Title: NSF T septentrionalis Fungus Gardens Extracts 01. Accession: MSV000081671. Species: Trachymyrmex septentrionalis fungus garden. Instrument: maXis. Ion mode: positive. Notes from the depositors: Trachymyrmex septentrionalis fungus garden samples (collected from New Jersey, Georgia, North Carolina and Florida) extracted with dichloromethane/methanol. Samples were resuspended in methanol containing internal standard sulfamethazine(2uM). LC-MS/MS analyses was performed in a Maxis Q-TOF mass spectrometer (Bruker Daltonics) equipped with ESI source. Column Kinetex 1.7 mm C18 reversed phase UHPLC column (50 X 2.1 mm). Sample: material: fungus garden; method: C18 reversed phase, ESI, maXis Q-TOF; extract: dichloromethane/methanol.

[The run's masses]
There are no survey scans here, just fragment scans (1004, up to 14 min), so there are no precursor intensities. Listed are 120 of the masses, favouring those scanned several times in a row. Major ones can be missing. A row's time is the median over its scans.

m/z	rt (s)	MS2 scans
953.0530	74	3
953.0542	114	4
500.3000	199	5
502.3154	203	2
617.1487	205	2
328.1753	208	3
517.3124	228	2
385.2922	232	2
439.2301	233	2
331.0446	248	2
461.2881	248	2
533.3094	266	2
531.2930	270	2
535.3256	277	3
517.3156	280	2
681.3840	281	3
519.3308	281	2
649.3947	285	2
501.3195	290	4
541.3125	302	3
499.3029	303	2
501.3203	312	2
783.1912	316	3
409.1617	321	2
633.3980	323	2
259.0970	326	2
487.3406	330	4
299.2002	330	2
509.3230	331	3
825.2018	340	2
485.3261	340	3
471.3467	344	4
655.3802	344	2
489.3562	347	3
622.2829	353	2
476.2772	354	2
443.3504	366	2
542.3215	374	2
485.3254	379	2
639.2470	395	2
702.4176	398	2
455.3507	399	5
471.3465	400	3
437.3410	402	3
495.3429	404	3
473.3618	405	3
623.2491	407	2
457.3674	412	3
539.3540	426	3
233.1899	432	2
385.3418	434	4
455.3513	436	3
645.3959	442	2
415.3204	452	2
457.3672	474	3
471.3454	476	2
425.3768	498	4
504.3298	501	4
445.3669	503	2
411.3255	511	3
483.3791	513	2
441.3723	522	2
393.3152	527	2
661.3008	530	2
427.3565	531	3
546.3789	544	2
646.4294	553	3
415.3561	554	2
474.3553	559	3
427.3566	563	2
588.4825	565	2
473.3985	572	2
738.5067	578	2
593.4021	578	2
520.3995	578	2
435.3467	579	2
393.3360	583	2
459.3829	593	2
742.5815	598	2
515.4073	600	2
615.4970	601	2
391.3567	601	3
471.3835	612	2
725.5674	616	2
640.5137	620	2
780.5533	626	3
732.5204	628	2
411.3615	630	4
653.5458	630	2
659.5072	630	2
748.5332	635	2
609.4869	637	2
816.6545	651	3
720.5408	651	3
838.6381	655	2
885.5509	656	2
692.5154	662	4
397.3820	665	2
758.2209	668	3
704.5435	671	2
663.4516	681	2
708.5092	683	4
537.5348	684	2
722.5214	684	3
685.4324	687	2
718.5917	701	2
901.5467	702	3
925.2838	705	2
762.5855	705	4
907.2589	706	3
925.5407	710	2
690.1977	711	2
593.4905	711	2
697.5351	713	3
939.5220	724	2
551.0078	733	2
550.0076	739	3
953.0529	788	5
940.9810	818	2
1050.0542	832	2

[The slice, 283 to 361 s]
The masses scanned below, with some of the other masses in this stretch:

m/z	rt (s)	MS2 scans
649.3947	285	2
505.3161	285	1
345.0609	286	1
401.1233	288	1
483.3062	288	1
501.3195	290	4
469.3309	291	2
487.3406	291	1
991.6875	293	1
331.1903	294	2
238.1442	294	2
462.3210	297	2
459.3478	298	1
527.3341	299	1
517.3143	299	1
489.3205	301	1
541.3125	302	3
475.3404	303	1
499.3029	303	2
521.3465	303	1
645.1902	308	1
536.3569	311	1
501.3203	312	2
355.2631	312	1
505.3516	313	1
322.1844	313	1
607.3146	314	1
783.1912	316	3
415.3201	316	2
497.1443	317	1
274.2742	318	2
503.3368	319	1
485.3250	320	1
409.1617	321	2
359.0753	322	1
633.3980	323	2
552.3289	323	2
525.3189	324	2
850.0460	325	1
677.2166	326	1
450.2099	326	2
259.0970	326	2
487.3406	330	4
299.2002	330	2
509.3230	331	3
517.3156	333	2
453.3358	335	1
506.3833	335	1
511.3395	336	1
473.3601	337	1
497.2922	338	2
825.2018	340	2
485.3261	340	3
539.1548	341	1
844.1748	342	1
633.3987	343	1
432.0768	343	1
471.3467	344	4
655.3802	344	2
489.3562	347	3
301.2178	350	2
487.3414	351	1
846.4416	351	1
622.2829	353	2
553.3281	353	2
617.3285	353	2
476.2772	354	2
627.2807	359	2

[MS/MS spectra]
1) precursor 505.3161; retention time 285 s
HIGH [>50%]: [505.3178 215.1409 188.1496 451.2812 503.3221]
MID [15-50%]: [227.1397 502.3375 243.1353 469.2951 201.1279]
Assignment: The ion is C29H45O7+. A better scan would help confirm this.

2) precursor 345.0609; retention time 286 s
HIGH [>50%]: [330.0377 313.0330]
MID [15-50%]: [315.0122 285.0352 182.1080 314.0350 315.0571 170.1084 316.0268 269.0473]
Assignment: Tentative composition C17H13O8+.

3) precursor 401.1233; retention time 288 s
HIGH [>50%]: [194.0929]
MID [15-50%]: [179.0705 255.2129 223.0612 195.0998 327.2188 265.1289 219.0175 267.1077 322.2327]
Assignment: Tentative composition C21H21O8+. Some main peaks are unassigned, so the spectrum may be mixed.

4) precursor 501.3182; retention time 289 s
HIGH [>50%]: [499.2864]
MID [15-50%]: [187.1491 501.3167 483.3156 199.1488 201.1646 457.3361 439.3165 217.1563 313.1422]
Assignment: The ion is C30H45O6+. A better scan would help confirm this.

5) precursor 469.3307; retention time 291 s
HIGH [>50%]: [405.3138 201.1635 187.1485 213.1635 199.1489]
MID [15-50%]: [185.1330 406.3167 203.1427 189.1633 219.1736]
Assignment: The ion is C30H45O4+. Confidence 1.00.
Peak formulas, by exact mass: 185.1330: C14H17+; 187.1485: C14H19+; 189.1633: C14H21+; 199.1489: C15H19+; 201.1635: C15H21+; 203.1427: C14H19O+; 213.1635: C16H21+; 219.1736: C15H23O+; 405.3138: C29H41O+ (loss of CH2O2 + H2O)

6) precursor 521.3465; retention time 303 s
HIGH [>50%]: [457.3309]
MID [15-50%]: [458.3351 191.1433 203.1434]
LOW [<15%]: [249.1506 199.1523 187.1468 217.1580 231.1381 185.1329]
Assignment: The ion is C30H49O7+. Confidence 0.97.
Peak formulas, by exact mass: 185.1329: C14H17+; 191.1433: C13H19O+; 203.1434: C14H19O+; 217.1580: C15H21O+; 231.1381: C15H19O2+; 457.3309: C29H45O4+ (loss of CH2O2 + H2O)

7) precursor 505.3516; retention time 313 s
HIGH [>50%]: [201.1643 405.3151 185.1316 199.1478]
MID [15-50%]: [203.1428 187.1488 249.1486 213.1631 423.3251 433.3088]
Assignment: Likely formula C30H48O6 ([M+H]+, ion C30H49O6+). Confidence 0.98.
Peak formulas, by exact mass: 185.1316: C14H17+; 187.1488: C14H19+; 199.1478: C15H19+; 201.1643: C15H21+; 203.1428: C14H19O+; 213.1631: C16H21+; 249.1486: C15H21O3+; 405.3151: C29H41O+; 423.3251: C29H43O2+; 433.3088: C30H41O2+

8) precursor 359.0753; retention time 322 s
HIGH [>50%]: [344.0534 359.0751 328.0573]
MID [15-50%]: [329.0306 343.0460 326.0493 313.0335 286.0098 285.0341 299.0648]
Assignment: Tentative composition C18H15O8+. Confidence 0.81.
Peak formulas, by exact mass: 313.0335: C16H9O7+ (loss of C2H6O); 328.0573: C17H12O7+•; 343.0460: C17H11O8+ (loss of CH4); 344.0534: C17H12O8+•; 359.0751: C18H15O8+ precursor

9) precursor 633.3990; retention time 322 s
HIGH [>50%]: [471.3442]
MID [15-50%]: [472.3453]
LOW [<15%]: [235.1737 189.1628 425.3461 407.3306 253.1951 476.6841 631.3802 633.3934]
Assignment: Tentative composition C36H57O9+. Confidence 0.57.
Chance of each structure for C36H56O9 [M+H]+: CC1(C(=O)OC2OC(CO)C(O)C(O)C2O)CCC2(C)CCC3(C)C(=CC(=O)C4C5(C)CCC(O)C(C)(C)C5CCC43C)C2C1 (29%); other (71%)
Peak formulas, by exact mass: 189.1628: C14H21+; 253.1951: C19H25+; 407.3306: C29H43O+; 471.3442: C30H47O4+; 633.3934: C36H57O9+ precursor

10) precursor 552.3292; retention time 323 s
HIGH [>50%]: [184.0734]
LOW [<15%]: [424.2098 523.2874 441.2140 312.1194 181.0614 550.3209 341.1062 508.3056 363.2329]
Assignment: Tentative composition C26H51NO9P+. Confidence 0.59.
Peak formulas, by exact mass: 181.0614: C6H14O4P+; 184.0734: C5H15NO4P+; 312.1194: C11H23NO7P+; 424.2098: C18H35NO8P+

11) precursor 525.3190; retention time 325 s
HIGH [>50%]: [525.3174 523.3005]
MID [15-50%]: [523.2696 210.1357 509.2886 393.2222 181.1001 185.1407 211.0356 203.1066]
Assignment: Tentative composition C30H46NaO6+. A better scan would help confirm this.

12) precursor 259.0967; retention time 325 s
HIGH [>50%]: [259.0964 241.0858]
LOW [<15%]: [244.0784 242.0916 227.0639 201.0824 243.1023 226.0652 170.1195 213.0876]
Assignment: Neutral losses: H2O to 241.0858. Ranked ion formulas (unconfirmed): C15H15O4+ 0.93. If right, neutral C15H14O4, [M+H]+. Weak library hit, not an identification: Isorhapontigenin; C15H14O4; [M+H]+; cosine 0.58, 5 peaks.

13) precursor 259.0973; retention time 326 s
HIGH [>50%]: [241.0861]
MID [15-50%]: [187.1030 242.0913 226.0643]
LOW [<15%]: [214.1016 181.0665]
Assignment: Neutral losses: H2O to 241.0861. Ranked ion formulas (unconfirmed): C15H15O4+ 0.61. If right, neutral C15H14O4, [M+H]+.

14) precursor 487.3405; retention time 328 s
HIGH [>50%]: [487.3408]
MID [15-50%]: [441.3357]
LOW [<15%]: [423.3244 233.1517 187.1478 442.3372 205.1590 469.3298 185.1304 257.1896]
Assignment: The ion is C30H47O5+. Confidence 0.99.
Peak formulas, by exact mass: 187.1478: C14H19+; 205.1590: C14H21O+; 257.1896: C18H25O+; 423.3244: C29H43O2+ (loss of CH2O2 + H2O); 441.3357: C29H45O3+ (loss of CH2O2); 469.3298: C30H45O4+ (loss of H2O); 487.3408: C30H47O5+ precursor

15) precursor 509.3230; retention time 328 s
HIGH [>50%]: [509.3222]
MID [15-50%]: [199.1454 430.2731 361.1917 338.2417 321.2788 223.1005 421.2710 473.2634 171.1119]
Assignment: Tentative composition C30H46NaO5+. This ion alone may not settle the call.

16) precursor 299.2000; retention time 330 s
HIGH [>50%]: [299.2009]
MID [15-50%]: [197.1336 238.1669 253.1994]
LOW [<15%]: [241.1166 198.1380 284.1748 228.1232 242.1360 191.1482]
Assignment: The ion is C20H27O2+. A better scan would help confirm this.

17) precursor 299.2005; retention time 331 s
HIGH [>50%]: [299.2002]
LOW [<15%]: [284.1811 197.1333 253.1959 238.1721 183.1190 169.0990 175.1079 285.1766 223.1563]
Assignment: Tentative composition C20H27O2+.

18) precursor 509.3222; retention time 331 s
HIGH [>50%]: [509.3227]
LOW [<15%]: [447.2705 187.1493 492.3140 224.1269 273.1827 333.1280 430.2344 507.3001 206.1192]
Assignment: The ion is C30H46NaO5+. This ion alone may not settle the call.

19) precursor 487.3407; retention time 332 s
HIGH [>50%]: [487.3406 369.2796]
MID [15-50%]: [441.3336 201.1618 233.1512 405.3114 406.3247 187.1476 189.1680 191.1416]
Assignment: Likely formula C30H46O5 ([M+H]+, ion C30H47O5+).

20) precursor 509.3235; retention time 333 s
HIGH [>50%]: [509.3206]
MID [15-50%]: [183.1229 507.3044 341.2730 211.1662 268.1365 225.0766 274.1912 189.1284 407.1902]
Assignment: Elutes with scan 19, and the two masses fit one molecule, C30H46O5, as [M+H]+ there and [M+Na]+ here. That would make the ion C30H46NaO5+.

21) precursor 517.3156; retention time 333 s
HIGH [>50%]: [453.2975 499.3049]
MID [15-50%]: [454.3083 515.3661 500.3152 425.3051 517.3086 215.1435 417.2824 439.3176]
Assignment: The ion is C30H45O7+.

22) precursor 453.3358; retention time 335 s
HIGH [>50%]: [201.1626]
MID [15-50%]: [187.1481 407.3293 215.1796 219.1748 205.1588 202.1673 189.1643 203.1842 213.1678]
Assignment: The ion is C30H45O3+. Confidence 1.00.
Peak formulas, by exact mass: 187.1481: C14H19+; 189.1643: C14H21+; 201.1626: C15H21+; 205.1588: C14H21O+; 215.1796: C16H23+; 219.1748: C15H23O+; 407.3293: C29H43O+ (loss of CH2O2)

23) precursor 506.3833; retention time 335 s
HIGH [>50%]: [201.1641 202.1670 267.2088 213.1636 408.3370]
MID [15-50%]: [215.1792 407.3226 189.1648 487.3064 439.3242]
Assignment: Tentative composition C30H52NO5+.

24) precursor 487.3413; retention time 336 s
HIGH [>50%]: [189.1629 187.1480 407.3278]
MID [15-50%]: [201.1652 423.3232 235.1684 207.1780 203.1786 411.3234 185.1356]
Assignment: The ion is C30H47O5+.

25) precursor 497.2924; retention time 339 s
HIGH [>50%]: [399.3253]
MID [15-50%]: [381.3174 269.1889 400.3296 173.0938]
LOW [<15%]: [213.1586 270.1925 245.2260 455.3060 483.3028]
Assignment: Tentative composition C27H45O6S+. Confidence 0.90. Class: Steroids and steroid derivatives.
Peak formulas, by exact mass: 245.2260: C18H29+; 269.1889: C19H25O+; 381.3174: C24H45OS+; 399.3253: C27H43O2+ (loss of H2O4S)

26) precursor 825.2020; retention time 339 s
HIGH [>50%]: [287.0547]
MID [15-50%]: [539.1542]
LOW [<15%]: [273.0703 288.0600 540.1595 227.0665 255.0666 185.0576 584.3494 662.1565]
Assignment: Likely formula C43H36O17 ([M+H]+, ion C43H37O17+). Confidence 0.81. Class: Flavonoids.
Chance of each structure for C43H36O17 [M+H]+: CC(=O)OC1C(COC(=O)C=Cc2ccc(O)cc2)OC(Oc2c(-c3ccc(O)cc3)oc3cc(O)cc(O)c3c2=O)C(OC(=O)C=Cc2ccc(O)cc2)C1OC(C)=O (37%); CC(=O)OCC1OC(Oc2c(-c3ccc(O)cc3)oc3cc(O)cc(O)c3c2=O)C(OC(=O)C=Cc2ccc(O)cc2)C(OC(C)=O)C1OC(=O)C=Cc1ccc(O)cc1 (21%); CC(=O)OC1C(Oc2c(-c3ccc(O)cc3)oc3cc(O)cc(O)c3c2=O)OC(COC(=O)C=Cc2ccc(O)cc2)C(OC(=O)C=Cc2ccc(O)cc2)C1OC(C)=O (10%); CC(=O)OC1C(Oc2cc(O)c3c(=O)c(O)c(-c4ccc(O)cc4)oc3c2)OC(COC(=O)C=Cc2ccc(O)cc2)C(OC(=O)C=Cc2ccc(O)cc2)C1OC(C)=O (6%); other (26%)
Peak formulas, by exact mass: 287.0547: C15H11O6+; 539.1542: C28H27O11+

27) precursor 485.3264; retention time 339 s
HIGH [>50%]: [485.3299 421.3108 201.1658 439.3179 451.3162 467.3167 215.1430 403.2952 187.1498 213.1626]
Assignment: Neutral losses: H2O to 467.3167, CH2O2 + H2O to 421.3108.

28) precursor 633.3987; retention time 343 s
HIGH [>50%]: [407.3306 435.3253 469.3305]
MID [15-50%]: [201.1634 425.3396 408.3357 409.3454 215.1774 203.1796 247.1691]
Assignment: Likely formula C36H56O9 ([M+H]+, ion C36H57O9+). Confidence 0.82. Class: Prenol lipids.
Peak formulas, by exact mass: 201.1634: C15H21+; 203.1796: C15H23+; 247.1691: C16H23O2+; 407.3306: C29H43O+; 409.3454: C29H45O+; 425.3396: C29H45O2+; 435.3253: C30H43O2+; 469.3305: C30H45O4+

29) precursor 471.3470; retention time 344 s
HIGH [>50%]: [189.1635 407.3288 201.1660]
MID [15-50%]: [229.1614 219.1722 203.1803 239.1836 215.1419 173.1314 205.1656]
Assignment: The ion is C30H47O4+.

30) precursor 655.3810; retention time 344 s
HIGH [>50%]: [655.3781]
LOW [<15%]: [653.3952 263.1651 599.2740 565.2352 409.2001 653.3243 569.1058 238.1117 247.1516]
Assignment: Comes out with scan 28, and together they fit one molecule, C36H56O9, as [M+H]+ there and [M+Na]+ here. That would make the ion C36H56NaO9+.

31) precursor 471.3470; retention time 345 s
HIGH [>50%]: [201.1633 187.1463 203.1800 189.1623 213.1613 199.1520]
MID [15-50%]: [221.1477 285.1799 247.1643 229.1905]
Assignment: The ion is C30H47O4+. Some main peaks are unassigned, so the spectrum may be mixed.

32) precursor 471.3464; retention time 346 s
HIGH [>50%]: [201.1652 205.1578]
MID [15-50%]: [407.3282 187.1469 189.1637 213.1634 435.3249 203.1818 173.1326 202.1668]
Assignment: The ion is C30H47O4+. A better scan would help confirm this.

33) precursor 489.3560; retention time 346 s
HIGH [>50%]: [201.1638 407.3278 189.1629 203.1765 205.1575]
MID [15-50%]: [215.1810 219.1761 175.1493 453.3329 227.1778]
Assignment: Likely formula C30H48O5 ([M+H]+, ion C30H49O5+).

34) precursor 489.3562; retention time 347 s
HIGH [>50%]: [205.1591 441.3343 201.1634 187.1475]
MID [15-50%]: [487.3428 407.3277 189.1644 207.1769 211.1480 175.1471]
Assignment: [M+H]+ of C30H48O5; a weak lead is euscaphic acid, CC1CCC2(C(=O)O)CCC3(C)C(=CCC4C5(C)CC(O)C(O)C(C)(C)C5CCC43C)C2C1(C)O or something close to it. Confidence 0.52.
Chance of each structure for C30H48O5 [M+H]+: euscaphic acid, CC1CCC2(C(=O)O)CCC3(C)C(=CCC4C5(C)CC(O)C(O)C(C)(C)C5CCC43C)C2C1(C)O (25%); Caulophyllogenin, CC1(C)CCC2(C(=O)O)C(O)CC3(C)C(=CCC4C5(C)CCC(O)C(C)(CO)C5CCC43C)C2C1 (6%); other (69%)
Peak formulas, by exact mass: 175.1471: C13H19+; 187.1475: C14H19+; 189.1644: C14H21+; 201.1634: C15H21+; 205.1591: C14H21O+; 211.1480: C16H19+; 441.3343: C29H45O3+ (loss of CH4O2)

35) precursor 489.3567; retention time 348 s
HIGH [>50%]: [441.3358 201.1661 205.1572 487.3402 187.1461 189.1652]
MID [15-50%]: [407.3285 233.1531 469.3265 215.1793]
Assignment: The ion is C30H49O5+.

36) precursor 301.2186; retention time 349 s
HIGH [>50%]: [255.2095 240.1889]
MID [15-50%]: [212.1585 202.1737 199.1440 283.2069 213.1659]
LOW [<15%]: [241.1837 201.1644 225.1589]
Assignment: Neutral losses: H2O to 283.2069.

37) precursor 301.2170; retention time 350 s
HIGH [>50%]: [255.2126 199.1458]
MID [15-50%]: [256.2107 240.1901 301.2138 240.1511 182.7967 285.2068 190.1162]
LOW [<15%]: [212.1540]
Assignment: The ion is C20H29O2+. A better scan would help confirm this. Some main peaks are unassigned, so the spectrum may be mixed.

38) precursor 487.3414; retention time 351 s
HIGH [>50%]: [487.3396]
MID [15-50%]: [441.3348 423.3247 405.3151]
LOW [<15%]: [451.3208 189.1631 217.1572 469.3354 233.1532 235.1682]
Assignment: Likely formula C30H46O5 ([M+H]+, ion C30H47O5+). Confidence 0.98. Class: Prenol lipids.
Peak formulas, by exact mass: 189.1631: C14H21+; 233.1532: C15H21O2+; 235.1682: C15H23O2+; 405.3151: C29H41O+; 423.3247: C29H43O2+ (loss of CH2O2 + H2O); 441.3348: C29H45O3+ (loss of CH2O2); 451.3208: C30H43O3+ (loss of 2 H2O); 487.3396: C30H47O5+ precursor

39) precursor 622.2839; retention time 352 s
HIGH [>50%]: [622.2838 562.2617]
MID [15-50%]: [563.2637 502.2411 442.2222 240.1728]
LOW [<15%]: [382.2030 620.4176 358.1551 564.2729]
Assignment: Tentative composition C29H45NNaO12+. A better scan would help confirm this. Confidence 0.71.
Peak formulas, by exact mass: 240.1728: C15H23NNa+; 562.2617: C27H41NNaO10+ (loss of C2H4O2); 622.2838: C29H45NNaO12+ precursor

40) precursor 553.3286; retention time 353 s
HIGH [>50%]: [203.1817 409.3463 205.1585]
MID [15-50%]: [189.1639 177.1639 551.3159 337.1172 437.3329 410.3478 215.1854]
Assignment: Not annotated.

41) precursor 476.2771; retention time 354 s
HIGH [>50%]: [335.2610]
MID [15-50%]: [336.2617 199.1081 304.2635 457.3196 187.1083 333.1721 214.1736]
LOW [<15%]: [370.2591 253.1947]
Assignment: The ion is C23H43NO7P+. A better scan would help confirm this.

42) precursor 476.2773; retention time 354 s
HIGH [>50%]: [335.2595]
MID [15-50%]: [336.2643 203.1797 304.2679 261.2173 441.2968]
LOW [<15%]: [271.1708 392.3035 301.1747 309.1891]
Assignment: Level 3: LPE 18:3 | C23H42NO7P | [M+H]+.
Peak formulas, by exact mass: 203.1797: C15H23+

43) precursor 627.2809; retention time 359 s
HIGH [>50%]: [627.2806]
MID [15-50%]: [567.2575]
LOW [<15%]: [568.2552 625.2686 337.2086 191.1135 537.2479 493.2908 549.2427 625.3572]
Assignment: Tentative composition C35H39N4O7+. Confidence 0.69. Class: Tetrapyrroles and derivatives.
Chance of each structure for C35H38N4O7 [M+H]+: CCC1c2cc3[nH]c4c(c3C)C(=O)C(O)(C(=O)OC)c4c3nc(cc4[nH]c(cc(n2)C1C)c(C(C)=O)c4C)C(C)C3CCC(=O)O (13%); CCC1C2C=c3[nH]c4c(c3C)C(=O)C(O)(C(=O)OC)C=4C3=NC(=Cc4[nH]c(c(C(C)=O)c4C)C=C(N2)C1C)C(C)C3C=CC(=O)O (5%); other (82%)
Peak formulas, by exact mass: 191.1135: C6H15N4O3+; 537.2479: C32H33N4O4+ (loss of C3H6O3); 567.2575: C33H35N4O5+ (loss of C2H4O2); 568.2552: C34H36N2O6+•; 627.2806: C35H39N4O7+ precursor

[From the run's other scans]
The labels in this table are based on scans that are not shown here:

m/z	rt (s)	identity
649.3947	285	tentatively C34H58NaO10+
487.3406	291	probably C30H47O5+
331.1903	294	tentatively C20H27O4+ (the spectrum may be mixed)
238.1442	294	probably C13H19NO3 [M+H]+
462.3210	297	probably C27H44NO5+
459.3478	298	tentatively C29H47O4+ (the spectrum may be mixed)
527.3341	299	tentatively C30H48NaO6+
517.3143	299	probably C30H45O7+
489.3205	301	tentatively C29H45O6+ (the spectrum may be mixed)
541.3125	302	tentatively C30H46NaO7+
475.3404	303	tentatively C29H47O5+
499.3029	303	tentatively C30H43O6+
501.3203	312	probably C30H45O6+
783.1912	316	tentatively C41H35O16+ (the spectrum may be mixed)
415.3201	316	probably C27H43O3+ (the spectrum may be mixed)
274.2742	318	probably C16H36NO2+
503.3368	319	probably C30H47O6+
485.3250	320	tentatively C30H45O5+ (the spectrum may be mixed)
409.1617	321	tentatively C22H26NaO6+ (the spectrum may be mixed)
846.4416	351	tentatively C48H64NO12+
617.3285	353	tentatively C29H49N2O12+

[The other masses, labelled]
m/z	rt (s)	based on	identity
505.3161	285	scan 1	probably C29H45O7+
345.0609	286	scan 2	tentatively C17H13O8+
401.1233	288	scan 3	tentatively C21H21O8+ (the spectrum may be mixed)
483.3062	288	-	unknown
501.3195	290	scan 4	probably C30H45O6+
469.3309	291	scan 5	C30H45O4+
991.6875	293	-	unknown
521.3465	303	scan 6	C30H49O7+
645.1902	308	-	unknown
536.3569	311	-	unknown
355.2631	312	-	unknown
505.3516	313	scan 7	probably C30H48O6 [M+H]+
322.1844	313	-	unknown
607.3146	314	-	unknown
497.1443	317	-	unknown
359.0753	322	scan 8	tentatively C18H15O8+
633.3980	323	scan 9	tentatively C36H57O9+
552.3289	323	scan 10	tentatively C26H51NO9P+
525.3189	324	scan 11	tentatively C30H46NaO6+
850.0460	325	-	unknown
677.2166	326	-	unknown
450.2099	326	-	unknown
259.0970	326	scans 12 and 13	unknown
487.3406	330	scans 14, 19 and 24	probably C30H46O5 [M+H]+
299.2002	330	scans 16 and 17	probably C20H27O2+
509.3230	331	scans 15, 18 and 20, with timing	probably [M+Na]+ of the molecule that gives 487.3406 (C30H46O5)
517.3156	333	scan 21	probably C30H45O7+
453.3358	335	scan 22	C30H45O3+
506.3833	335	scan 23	tentatively C30H52NO5+
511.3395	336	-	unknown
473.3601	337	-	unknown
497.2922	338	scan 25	tentatively C27H45O6S+
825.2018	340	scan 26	probably C43H36O17 [M+H]+
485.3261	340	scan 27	unknown
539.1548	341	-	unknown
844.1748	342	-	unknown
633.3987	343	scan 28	probably C36H56O9 [M+H]+
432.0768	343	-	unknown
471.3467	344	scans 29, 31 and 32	probably C30H47O4+
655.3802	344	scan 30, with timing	probably [M+Na]+ of the molecule that gives 633.3987 (C36H56O9)
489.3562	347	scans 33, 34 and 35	tentatively euscaphic acid or an isomer, C30H48O5 [M+H]+
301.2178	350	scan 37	probably C20H29O2+ (the spectrum may be mixed)
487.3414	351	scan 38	probably C30H46O5 [M+H]+
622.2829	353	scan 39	tentatively C29H45NNaO12+
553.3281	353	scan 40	unknown
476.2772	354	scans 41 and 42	LPE 18:3, C23H42NO7P [M+H]+
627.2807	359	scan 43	tentatively C35H39N4O7+

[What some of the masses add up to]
- At 330 s, 2 masses probably come from one molecule, C30H46O5: 487.3406 [M+H]+ and 509.3230 [M+Na]+.
- At 343 s, 2 masses probably come from one molecule, C36H56O9: 633.3987 [M+H]+ and 655.3802 [M+Na]+.